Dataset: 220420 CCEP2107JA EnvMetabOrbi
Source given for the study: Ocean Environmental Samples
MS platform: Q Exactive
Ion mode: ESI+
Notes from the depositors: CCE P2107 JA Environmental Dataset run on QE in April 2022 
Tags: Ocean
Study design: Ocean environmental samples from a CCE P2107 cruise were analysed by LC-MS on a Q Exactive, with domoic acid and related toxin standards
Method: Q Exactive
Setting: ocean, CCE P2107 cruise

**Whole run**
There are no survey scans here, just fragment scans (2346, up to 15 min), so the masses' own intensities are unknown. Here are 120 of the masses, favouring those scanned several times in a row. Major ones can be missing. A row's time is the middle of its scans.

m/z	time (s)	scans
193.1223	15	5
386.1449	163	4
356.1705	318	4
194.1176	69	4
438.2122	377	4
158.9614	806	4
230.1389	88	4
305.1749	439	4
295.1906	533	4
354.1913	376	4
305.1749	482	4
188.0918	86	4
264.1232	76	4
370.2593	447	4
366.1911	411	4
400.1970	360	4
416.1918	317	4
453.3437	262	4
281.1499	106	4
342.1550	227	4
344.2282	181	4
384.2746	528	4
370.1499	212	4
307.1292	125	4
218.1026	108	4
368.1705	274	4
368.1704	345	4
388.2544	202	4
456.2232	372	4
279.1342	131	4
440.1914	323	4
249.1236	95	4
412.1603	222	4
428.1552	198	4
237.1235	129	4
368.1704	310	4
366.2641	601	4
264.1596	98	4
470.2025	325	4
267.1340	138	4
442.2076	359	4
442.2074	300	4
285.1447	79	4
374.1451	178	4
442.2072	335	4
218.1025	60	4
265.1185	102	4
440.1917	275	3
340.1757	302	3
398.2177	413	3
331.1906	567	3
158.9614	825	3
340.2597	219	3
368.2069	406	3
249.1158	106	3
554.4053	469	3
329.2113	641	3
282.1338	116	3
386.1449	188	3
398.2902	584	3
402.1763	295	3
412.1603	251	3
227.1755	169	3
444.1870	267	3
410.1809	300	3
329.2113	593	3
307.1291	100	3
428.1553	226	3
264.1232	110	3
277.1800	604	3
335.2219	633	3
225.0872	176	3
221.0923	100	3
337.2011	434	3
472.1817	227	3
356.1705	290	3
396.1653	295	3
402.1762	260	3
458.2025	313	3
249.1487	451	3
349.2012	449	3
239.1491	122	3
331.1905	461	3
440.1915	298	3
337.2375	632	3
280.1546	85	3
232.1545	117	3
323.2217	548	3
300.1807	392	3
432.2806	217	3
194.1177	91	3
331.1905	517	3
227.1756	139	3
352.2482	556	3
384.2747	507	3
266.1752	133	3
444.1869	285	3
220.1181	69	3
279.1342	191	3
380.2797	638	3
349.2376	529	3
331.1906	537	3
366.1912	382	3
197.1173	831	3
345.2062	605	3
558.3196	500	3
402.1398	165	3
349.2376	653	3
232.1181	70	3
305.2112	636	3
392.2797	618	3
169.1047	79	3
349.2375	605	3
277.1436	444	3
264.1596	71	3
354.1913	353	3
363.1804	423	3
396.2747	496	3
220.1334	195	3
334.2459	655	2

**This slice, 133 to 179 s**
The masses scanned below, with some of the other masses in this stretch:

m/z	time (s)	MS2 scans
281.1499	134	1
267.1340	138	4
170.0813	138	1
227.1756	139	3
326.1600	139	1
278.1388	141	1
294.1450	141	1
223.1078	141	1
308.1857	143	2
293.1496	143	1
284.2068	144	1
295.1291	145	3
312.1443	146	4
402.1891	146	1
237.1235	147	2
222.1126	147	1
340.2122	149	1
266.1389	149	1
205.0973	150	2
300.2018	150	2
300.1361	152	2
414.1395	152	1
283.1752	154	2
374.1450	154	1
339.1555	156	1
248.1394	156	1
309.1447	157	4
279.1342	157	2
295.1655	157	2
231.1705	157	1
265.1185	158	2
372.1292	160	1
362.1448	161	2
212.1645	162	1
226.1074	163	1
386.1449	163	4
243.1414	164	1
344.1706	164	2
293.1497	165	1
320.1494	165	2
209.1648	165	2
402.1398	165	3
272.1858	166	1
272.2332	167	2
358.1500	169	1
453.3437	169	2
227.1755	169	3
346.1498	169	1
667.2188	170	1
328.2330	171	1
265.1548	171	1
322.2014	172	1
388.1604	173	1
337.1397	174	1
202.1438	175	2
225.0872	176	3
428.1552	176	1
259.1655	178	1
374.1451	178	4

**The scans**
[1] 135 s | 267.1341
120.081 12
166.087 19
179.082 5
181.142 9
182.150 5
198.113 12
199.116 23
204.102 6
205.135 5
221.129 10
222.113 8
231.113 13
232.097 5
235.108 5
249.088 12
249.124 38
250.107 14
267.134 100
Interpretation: Ion C13H19N2O4+, likely [M+H]+ of C13H18N2O4; structure open.
Peaks: 120.081 C8H10N+ (C5H9NO4 lost); 166.087 C9H12NO2+ (C4H7NO2 lost); 179.082 C9H11N2O2+ (C4H8O2 lost); 198.113 C10H16NO3+ (C3H3NO lost); 204.102 C12H14NO2+ (CH5NO2 lost); 205.135 C12H17N2O+ (CH2O3 lost); 221.129 C12H17N2O2+ (CH2O2 lost); 222.113 C12H16NO3+ (CH3NO lost); 231.113 C13H15N2O2+ (2 H2O lost); 232.097 C13H14NO3+ (H2O + NH3 lost); 235.108 C12H15N2O3+ (CH4O lost); 249.124 C13H17N2O3+ (H2O lost); 250.107 C13H16NO4+ (NH3 lost); 267.134 C13H19N2O4+ (precursor)

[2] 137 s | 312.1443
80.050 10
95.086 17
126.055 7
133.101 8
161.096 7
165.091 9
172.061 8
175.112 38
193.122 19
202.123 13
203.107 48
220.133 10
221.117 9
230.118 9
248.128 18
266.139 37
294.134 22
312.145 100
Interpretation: C15H21NO6, seen as [M+H]+. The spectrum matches 3-Pyrrolidineacetic acid, 2-carboxy-4-[(1Z,3E,5R)-5-carboxy-1-methyl-1,3-hexadien-1-yl]-, (2S,3S,4S)-, CC(=CC=CC(C)C(=O)O)C1CNC(C(=O)O)C1CC(=O)O (MSI level 2).
Peaks: 80.050 C5H6N+; 95.086 C7H11+; 126.055 C6H8NO2+ (C9H14O4 lost); 161.096 C11H13O+ (C4H9NO5 lost); 165.091 C10H13O2+ (C5H9NO4 lost); 172.061 C7H10NO4+ (C8H12O2 lost); 175.112 C12H15O+ (C3H7NO5 lost); 193.122 C12H17O2+ (C3H5NO4 lost); 202.123 C13H16NO+ (C2H6O5 lost); 203.107 C13H15O2+ (C2H7NO4 lost); 220.133 C13H18NO2+ (C2H4O4 lost); 221.117 C13H17O3+ (C2H5NO3 lost); 230.118 C14H16NO2+; 248.128 C14H18NO3+ (CH2O2 + H2O lost); 266.139 C14H20NO4+ (CH2O2 lost); 294.134 C15H20NO5+ (H2O lost); 312.145 C15H22NO6+ (precursor)

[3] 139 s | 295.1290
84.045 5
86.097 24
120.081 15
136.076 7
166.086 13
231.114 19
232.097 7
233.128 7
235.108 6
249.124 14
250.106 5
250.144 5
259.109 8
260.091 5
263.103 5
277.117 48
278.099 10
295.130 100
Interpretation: Composition C14H19N2O5+; not identified further.
Peaks: 84.045 C4H6NO+; 86.097 C5H12N+; 120.081 C8H10N+ (C6H9NO5 lost); 136.076 C8H10NO+ (C6H9NO4 lost); 166.086 C9H12NO2+ (C5H7NO3 lost); 231.114 C13H15N2O2+ (CH2O2 + H2O lost); 232.097 C13H14NO3+ (CH5NO2 lost); 233.128 C13H17N2O2+ (CH2O3 lost); 235.108 C12H15N2O3+ (C2H4O2 lost); 249.124 C13H17N2O3+ (CH2O2 lost); 260.091 C14H14NO4+ (H2O + NH3 lost); 263.103 C13H15N2O4+ (CH4O lost); 295.130 C14H19N2O5+ (precursor)

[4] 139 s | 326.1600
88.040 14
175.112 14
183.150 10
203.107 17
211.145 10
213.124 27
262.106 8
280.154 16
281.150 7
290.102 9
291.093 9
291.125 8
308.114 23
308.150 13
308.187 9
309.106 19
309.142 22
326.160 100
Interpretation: Tentative composition C16H24NO6+.
Peaks: 88.040 C3H6NO2+; 175.112 C12H15O+ (C4H9NO5 lost); 203.107 C13H15O2+ (C3H9NO4 lost); 280.154 C15H22NO4+ (CH2O2 lost); 308.150 C16H22NO5+ (H2O lost); 326.160 C16H24NO6+ (precursor)

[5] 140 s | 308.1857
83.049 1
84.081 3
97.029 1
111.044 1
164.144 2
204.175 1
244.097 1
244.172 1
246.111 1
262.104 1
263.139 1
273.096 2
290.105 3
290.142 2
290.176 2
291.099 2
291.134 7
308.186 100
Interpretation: Tentative composition C17H26NO4+. This scan alone may not settle the call.

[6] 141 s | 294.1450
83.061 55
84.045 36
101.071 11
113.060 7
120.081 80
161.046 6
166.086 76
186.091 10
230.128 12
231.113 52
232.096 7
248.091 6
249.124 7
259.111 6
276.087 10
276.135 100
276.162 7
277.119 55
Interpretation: Tentatively Gln-Phe, NC(=O)CCC(N)C(=O)NC(Cc1ccccc1)C(=O)O or a related isomer (C14H19N3O4, [M+H]+). Likely class: Carboxylic acids and derivatives.
Peaks: 83.061 C4H7N2+; 84.045 C4H6NO+; 101.071 C4H9N2O+ (C10H11NO3 lost); 113.060 C6H9O2+ (C8H11N3O2 lost); 120.081 C8H10N+ (C6H10N2O4 lost); 166.086 C9H12NO2+ (C5H8N2O2 lost); 186.091 C12H12NO+ (C2H8N2O3 lost); 230.128 C13H16N3O+ (CH2O2 + H2O lost); 231.113 C13H15N2O2+ (CH5NO2 lost); 249.124 C13H17N2O3+ (CH3NO lost); 276.135 C14H18N3O3+ (H2O lost); 277.119 C14H17N2O4+ (NH3 lost)

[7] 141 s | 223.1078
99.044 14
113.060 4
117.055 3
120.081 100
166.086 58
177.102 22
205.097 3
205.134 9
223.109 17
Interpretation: Tentative: Glycyl-L-phenylalanine (C11H14N2O3, [M+H]+), NCC(=O)NC(Cc1ccccc1)C(=O)O, or a close isomer.
Peaks: 120.081 C8H10N+ (C3H5NO3 lost); 166.086 C9H12NO2+ (C2H3NO lost); 177.102 C10H13N2O+ (CH2O2 lost); 205.097 C11H13N2O2+ (H2O lost); 223.109 C11H15N2O3+ (precursor)

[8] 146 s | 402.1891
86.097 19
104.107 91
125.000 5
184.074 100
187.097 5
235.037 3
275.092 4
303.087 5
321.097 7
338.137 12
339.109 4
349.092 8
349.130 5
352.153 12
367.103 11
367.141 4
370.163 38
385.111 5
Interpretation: Ion C15H33NO9P+, likely [M+H]+ of C15H32NO9P; structure open.
Peaks: 86.097 C5H12N+; 104.107 C5H14NO+; 125.000 C2H6O4P+; 184.074 C5H15NO4P+; 187.097 C9H15O4+; 338.137 C13H25NO7P+; 352.153 C14H27NO7P+; 370.163 C14H29NO8P+ (CH4O lost)

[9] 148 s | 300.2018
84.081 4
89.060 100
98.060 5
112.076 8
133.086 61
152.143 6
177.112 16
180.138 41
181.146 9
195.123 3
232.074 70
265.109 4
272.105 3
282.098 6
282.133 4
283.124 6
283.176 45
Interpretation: Composition C12H30NO7+; not identified further. Likely class: Organooxygen compounds.
Peaks: 89.060 C4H9O2+; 152.143 C10H18N+; 180.138 C11H18NO+; 283.176 C12H27O7+ (NH3 lost)

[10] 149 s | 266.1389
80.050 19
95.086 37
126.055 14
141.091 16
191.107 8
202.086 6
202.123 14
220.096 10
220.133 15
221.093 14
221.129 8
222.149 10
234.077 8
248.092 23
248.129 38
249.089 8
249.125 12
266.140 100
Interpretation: Composition C14H20NO4+; not identified further.
Peaks: 80.050 C5H6N+ (C9H14O4 lost); 95.086 C7H11+ (C7H9NO4 lost); 126.055 C6H8NO2+ (C8H12O2 lost); 141.091 C8H13O2+ (C6H7NO2 lost); 191.107 C12H15O2+ (C2H5NO2 lost); 202.086 C12H12NO2+; 202.123 C13H16NO+ (CH2O2 + H2O lost); 220.133 C13H18NO2+ (CH2O2 lost); 222.149 C13H20NO2+ (CO2 lost); 248.129 C14H18NO3+ (H2O lost); 266.140 C14H20NO4+ (precursor)

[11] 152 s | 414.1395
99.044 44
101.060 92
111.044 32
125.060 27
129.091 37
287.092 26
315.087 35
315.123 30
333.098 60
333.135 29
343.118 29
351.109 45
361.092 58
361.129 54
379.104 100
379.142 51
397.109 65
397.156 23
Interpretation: Ion C18H24NO10+, likely [M+NH4]+ of C18H20O10; structure open.
Peaks: 99.044 C5H7O2+; 101.060 C5H9O2+; 111.044 C6H7O2+; 125.060 C7H9O2+; 129.091 C7H13O2+; 287.092 C16H15O5+; 315.087 C17H15O6+; 333.098 C17H17O7+; 351.109 C17H19O8+ (CH5NO2 lost); 361.092 C18H17O8+ (2 H2O + NH3 lost); 379.104 C18H19O9+ (H2O + NH3 lost)

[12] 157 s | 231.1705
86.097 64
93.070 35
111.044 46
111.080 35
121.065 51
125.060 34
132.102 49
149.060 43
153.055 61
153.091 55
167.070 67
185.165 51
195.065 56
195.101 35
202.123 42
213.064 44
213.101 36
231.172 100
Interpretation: Tentative composition C11H23N2O3+. The call may need more than this one scan.
Peaks: 86.097 C5H12N+ (C6H11NO3 lost); 93.070 C7H9+; 111.044 C6H7O2+; 111.080 C7H11O+ (C4H12N2O2 lost); 121.065 C8H9O+; 125.060 C7H9O2+; 132.102 C6H14NO2+ (C5H9NO lost); 153.091 C9H13O2+; 185.165 C10H21N2O+ (CH2O2 lost); 231.172 C11H23N2O3+ (precursor)

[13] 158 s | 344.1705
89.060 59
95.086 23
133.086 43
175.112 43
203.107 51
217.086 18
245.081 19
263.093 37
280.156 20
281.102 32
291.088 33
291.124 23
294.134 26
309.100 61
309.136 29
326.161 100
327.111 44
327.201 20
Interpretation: Composition C16H26NO7+; not identified further.
Peaks: 89.060 C4H9O2+; 95.086 C7H11+; 175.112 C12H15O+ (C4H11NO6 lost); 203.107 C13H15O2+; 217.086 C13H13O3+; 245.081 C14H13O4+; 281.102 C14H17O6+; 294.134 C15H20NO5+; 326.161 C16H24NO6+ (H2O lost)

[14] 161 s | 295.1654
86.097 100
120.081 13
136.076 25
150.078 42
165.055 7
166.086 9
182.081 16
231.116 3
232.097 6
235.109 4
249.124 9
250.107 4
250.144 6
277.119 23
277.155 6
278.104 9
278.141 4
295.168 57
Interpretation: Low-mass fragments fit 150.078 C6H8N5+, 136.076 C8H10NO+, 120.081 C8H10N+, 86.097 C5H12N+. Possible markers: 136.076 (tyrosine immonium), 86.097 (leucine or isoleucine immonium). Formula: undetermined. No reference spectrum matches.

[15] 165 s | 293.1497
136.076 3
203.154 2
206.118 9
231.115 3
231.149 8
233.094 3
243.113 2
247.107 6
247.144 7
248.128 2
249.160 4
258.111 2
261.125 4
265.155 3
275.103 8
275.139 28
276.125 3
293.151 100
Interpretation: Composition C15H21N2O4+; not identified further.
Peaks: 136.076 C8H10NO+ (C7H11NO3 lost); 203.154 C13H19N2+ (C2H2O4 lost); 206.118 C12H16NO2+ (C3H5NO2 lost); 231.149 C14H19N2O+ (CH2O3 lost); 243.113 C14H15N2O2+; 247.107 C13H15N2O3+ (C2H6O lost); 247.144 C14H19N2O2+ (CH2O2 lost); 248.128 C14H18NO3+ (CH3NO lost); 249.160 C14H21N2O2+ (CO2 lost); 265.155 C14H21N2O3+ (CO lost); 275.139 C15H19N2O3+ (H2O lost); 293.151 C15H21N2O4+ (precursor)

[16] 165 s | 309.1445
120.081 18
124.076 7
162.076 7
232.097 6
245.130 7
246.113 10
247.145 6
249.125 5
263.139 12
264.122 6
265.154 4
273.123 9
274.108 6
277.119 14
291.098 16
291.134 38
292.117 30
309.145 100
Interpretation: Composition C15H21N2O5+; not identified further.
Peaks: 120.081 C8H10N+ (C7H11NO5 lost); 124.076 C7H10NO+ (C8H11NO4 lost); 162.076 C6H12NO4+ (C9H9NO lost); 232.097 C13H14NO3+ (C2H7NO2 lost); 246.113 C14H16NO3+ (CH5NO2 lost); 247.145 C14H19N2O2+ (CH2O3 lost); 263.139 C14H19N2O3+ (CH2O2 lost); 265.154 C14H21N2O3+ (CO2 lost); 273.123 C15H17N2O3+ (2 H2O lost); 274.108 C15H16NO4+ (H2O + NH3 lost); 277.119 C14H17N2O4+ (CH4O lost); 291.134 C15H19N2O4+ (H2O lost); 309.145 C15H21N2O5+ (precursor)

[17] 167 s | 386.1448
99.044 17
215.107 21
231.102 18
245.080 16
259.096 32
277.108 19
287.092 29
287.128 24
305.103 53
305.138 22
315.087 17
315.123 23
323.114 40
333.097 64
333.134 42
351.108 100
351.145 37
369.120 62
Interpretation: Ion C17H24NO9+, likely [M+NH4]+ of C17H20O9; structure open.
Peaks: 99.044 C5H7O2+; 215.107 C14H15O2+ (C3H9NO7 lost); 231.102 C14H15O3+ (C3H9NO6 lost); 245.080 C14H13O4+; 259.096 C15H15O4+; 277.108 C15H17O5+ (C2H7NO4 lost); 287.092 C16H15O5+; 305.103 C16H17O6+; 315.087 C17H15O6+; 323.114 C16H19O7+ (CH5NO2 lost); 333.097 C17H17O7+ (2 H2O + NH3 lost); 351.108 C17H19O8+ (H2O + NH3 lost)

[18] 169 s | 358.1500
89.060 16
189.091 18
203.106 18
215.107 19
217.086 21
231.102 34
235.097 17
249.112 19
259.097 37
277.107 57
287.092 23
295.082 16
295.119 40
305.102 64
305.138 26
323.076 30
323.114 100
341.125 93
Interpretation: Ion C16H24NO8+, likely [M+NH4]+ of C16H20O8; structure open.
Peaks: 89.060 C4H9O2+; 189.091 C12H13O2+ (C4H11NO6 lost); 203.106 C13H15O2+ (C3H9NO6 lost); 215.107 C14H15O2+; 217.086 C13H13O3+; 231.102 C14H15O3+; 235.097 C13H15O4+ (C3H9NO4 lost); 249.112 C14H17O4+ (C2H7NO4 lost); 259.097 C15H15O4+; 277.107 C15H17O5+; 287.092 C16H15O5+; 295.082 C14H15O7+; 295.119 C15H19O6+ (CH5NO2 lost); 305.102 C16H17O6+ (2 H2O + NH3 lost); 323.114 C16H19O7+ (H2O + NH3 lost)

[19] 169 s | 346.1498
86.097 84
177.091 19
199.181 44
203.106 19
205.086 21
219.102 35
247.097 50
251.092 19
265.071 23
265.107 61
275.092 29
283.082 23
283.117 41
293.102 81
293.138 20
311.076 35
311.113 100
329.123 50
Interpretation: Composition C15H24NO8+; not identified further.
Peaks: 177.091 C11H13O2+ (C4H11NO6 lost); 203.106 C13H15O2+; 205.086 C12H13O3+; 219.102 C13H15O3+; 247.097 C14H15O4+; 251.092 C13H15O5+; 265.071 C13H13O6+; 265.107 C14H17O5+; 275.092 C15H15O5+; 283.082 C13H15O7+; 283.117 C14H19O6+ (CH5NO2 lost); 293.102 C15H17O6+ (2 H2O + NH3 lost); 311.113 C15H19O7+ (H2O + NH3 lost); 329.123 C15H21O8+ (NH3 lost)

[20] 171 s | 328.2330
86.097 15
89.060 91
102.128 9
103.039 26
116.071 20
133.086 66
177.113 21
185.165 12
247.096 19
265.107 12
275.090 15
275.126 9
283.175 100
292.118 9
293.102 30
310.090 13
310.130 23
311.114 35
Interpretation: Composition C14H34NO7+; not identified further.
Peaks: 89.060 C4H9O2+; 103.039 C4H7O3+; 177.113 C8H17O4+; 283.175 C12H27O7+ (C2H7N lost)

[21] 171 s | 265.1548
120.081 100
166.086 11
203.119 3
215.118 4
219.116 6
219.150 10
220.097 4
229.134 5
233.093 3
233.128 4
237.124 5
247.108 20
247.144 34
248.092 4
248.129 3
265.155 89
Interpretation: Ion C14H21N2O3+, likely [M+H]+ of C14H20N2O3; structure open.
Peaks: 120.081 C8H10N+ (C6H11NO3 lost); 166.086 C9H12NO2+ (C5H9NO lost); 219.150 C13H19N2O+ (CH2O2 lost); 229.134 C14H17N2O+ (2 H2O lost); 233.128 C13H17N2O2+ (CH4O lost); 237.124 C12H17N2O3+ (C2H4 lost); 247.144 C14H19N2O2+ (H2O lost); 265.155 C14H21N2O3+ (precursor)

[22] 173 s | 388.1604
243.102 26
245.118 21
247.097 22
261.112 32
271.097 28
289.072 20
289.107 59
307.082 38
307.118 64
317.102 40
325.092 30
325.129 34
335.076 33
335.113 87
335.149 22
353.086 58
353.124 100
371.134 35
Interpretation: Ion C17H26NO9+, likely [M+NH4]+ of C17H22O9; structure open. Likely class: Prenol lipids.
Peaks: 243.102 C15H15O3+; 245.118 C15H17O3+; 247.097 C14H15O4+; 261.112 C15H17O4+; 271.097 C16H15O4+; 289.072 C15H13O6+; 289.107 C16H17O5+; 307.082 C15H15O7+; 307.118 C16H19O6+; 317.102 C17H17O6+; 325.092 C15H17O8+; 325.129 C16H21O7+ (CH5NO2 lost); 335.113 C17H19O7+ (2 H2O + NH3 lost); 353.124 C17H21O8+ (H2O + NH3 lost); 371.134 C17H23O9+ (NH3 lost)

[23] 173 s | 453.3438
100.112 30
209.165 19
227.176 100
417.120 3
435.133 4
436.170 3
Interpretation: Composition C24H45N4O4+; not identified further.
Peaks: 100.112 C6H14N+; 209.165 C12H21N2O+; 227.176 C12H23N2O2+

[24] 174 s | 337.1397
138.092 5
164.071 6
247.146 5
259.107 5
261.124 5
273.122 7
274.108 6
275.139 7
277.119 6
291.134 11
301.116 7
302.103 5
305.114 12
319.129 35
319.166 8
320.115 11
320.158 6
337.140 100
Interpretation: Ion C16H21N2O6+, likely [M+H]+ of C16H20N2O6; structure open.
Peaks: 138.092 C8H12NO+ (C8H9NO5 lost); 164.071 C9H10NO2+ (C7H11NO4 lost); 261.124 C14H17N2O3+ (C2H4O3 lost); 273.122 C12H19NO6+•; 274.108 C15H16NO4+ (CH5NO2 lost); 275.139 C15H19N2O3+ (CH2O3 lost); 277.119 C14H17N2O4+ (C2H4O2 lost); 291.134 C15H19N2O4+ (CH2O2 lost); 302.103 C16H16NO5+ (H2O + NH3 lost); 305.114 C15H17N2O5+ (CH4O lost); 319.129 C16H19N2O5+ (H2O lost); 337.140 C16H21N2O6+ (precursor)

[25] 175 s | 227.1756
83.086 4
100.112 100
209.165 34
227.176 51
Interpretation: Composition C12H23N2O2+; not identified further.
Peaks: 100.112 C6H14N+ (C6H9NO2 lost); 209.165 C12H21N2O+ (H2O lost); 227.176 C12H23N2O2+ (precursor)

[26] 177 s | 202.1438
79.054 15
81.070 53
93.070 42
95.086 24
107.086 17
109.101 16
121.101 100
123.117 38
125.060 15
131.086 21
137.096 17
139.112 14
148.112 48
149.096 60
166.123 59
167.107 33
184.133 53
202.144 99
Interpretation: Ion C10H20NO3+, likely [M+H]+ of C10H19NO3; structure open.
Peaks: 79.054 C6H7+; 81.070 C6H9+ (C4H11NO3 lost); 93.070 C7H9+; 95.086 C7H11+ (C3H9NO3 lost); 107.086 C8H11+; 109.101 C8H13+ (C2H7NO3 lost); 123.117 C9H15+ (CH5NO3 lost); 125.060 C7H9O2+; 137.096 C9H13O+; 139.112 C9H15O+ (CH5NO2 lost); 148.112 C10H14N+ (3 H2O lost); 149.096 C10H13O+ (2 H2O + NH3 lost); 166.123 C10H16NO+ (2 H2O lost); 167.107 C10H15O2+ (H2O + NH3 lost); 184.133 C10H18NO2+ (H2O lost); 202.144 C10H20NO3+ (precursor)

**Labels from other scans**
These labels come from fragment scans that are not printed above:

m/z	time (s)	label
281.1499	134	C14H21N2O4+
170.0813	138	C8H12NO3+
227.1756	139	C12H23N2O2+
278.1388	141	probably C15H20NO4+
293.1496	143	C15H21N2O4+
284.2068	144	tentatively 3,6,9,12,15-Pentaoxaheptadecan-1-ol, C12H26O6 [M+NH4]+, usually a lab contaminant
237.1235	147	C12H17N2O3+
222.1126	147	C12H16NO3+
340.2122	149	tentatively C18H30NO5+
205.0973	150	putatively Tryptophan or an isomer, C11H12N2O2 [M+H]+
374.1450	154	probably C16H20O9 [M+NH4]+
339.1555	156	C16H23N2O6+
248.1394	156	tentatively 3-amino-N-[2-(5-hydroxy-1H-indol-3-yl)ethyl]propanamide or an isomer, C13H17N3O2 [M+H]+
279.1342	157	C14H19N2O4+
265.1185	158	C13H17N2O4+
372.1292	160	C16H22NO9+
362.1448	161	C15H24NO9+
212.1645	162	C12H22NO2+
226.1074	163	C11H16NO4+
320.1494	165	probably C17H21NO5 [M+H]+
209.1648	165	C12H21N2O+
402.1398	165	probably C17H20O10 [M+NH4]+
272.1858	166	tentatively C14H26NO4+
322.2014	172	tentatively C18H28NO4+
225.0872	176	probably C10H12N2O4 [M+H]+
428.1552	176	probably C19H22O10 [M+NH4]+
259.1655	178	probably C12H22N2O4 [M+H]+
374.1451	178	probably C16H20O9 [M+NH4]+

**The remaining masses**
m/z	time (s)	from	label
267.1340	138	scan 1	probably C13H18N2O4 [M+H]+
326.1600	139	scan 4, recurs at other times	tentatively C16H24NO6+ (perhaps background, or a peak's tail)
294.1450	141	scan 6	tentatively Gln-Phe or an isomer, C14H19N3O4 [M+H]+
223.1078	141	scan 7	tentatively Glycyl-L-phenylalanine or an isomer, C11H14N2O3 [M+H]+
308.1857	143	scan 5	tentatively C17H26NO4+
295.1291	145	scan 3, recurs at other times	C14H19N2O5+ (perhaps background, or a peak's tail)
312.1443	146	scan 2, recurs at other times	putatively 3-Pyrrolidineacetic acid, 2-carboxy-4-[(1Z,3E,5R)-5-carboxy-1-methyl-1,3-hexadien-1-yl]-, (2S,3S,4S)-, C15H21NO6 [M+H]+ (perhaps background, or a peak's tail)
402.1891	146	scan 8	probably C15H32NO9P [M+H]+
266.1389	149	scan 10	C14H20NO4+
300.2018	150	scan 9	C12H30NO7+, in a PEG-type series, so probably a contaminant
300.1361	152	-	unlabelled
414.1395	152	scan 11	probably C18H20O10 [M+NH4]+
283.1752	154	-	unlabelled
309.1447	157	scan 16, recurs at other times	C15H21N2O5+ (perhaps background, or a peak's tail)
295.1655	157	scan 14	unlabelled
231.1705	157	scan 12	tentatively C11H23N2O3+
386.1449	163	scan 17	probably C17H20O9 [M+NH4]+
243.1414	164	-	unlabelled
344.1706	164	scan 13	C16H26NO7+
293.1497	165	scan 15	C15H21N2O4+
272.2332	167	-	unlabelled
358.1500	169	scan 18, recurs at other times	probably C16H20O8 [M+NH4]+ (perhaps background, or a peak's tail)
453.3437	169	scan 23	C24H45N4O4+
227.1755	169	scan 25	C12H23N2O2+
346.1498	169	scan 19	C15H24NO8+
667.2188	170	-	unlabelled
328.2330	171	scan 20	C14H34NO7+
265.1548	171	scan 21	probably C14H20N2O3 [M+H]+
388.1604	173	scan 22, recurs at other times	probably C17H22O9 [M+NH4]+ (perhaps background, or a peak's tail)
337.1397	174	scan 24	probably C16H20N2O6 [M+H]+
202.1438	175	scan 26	probably C10H19NO3 [M+H]+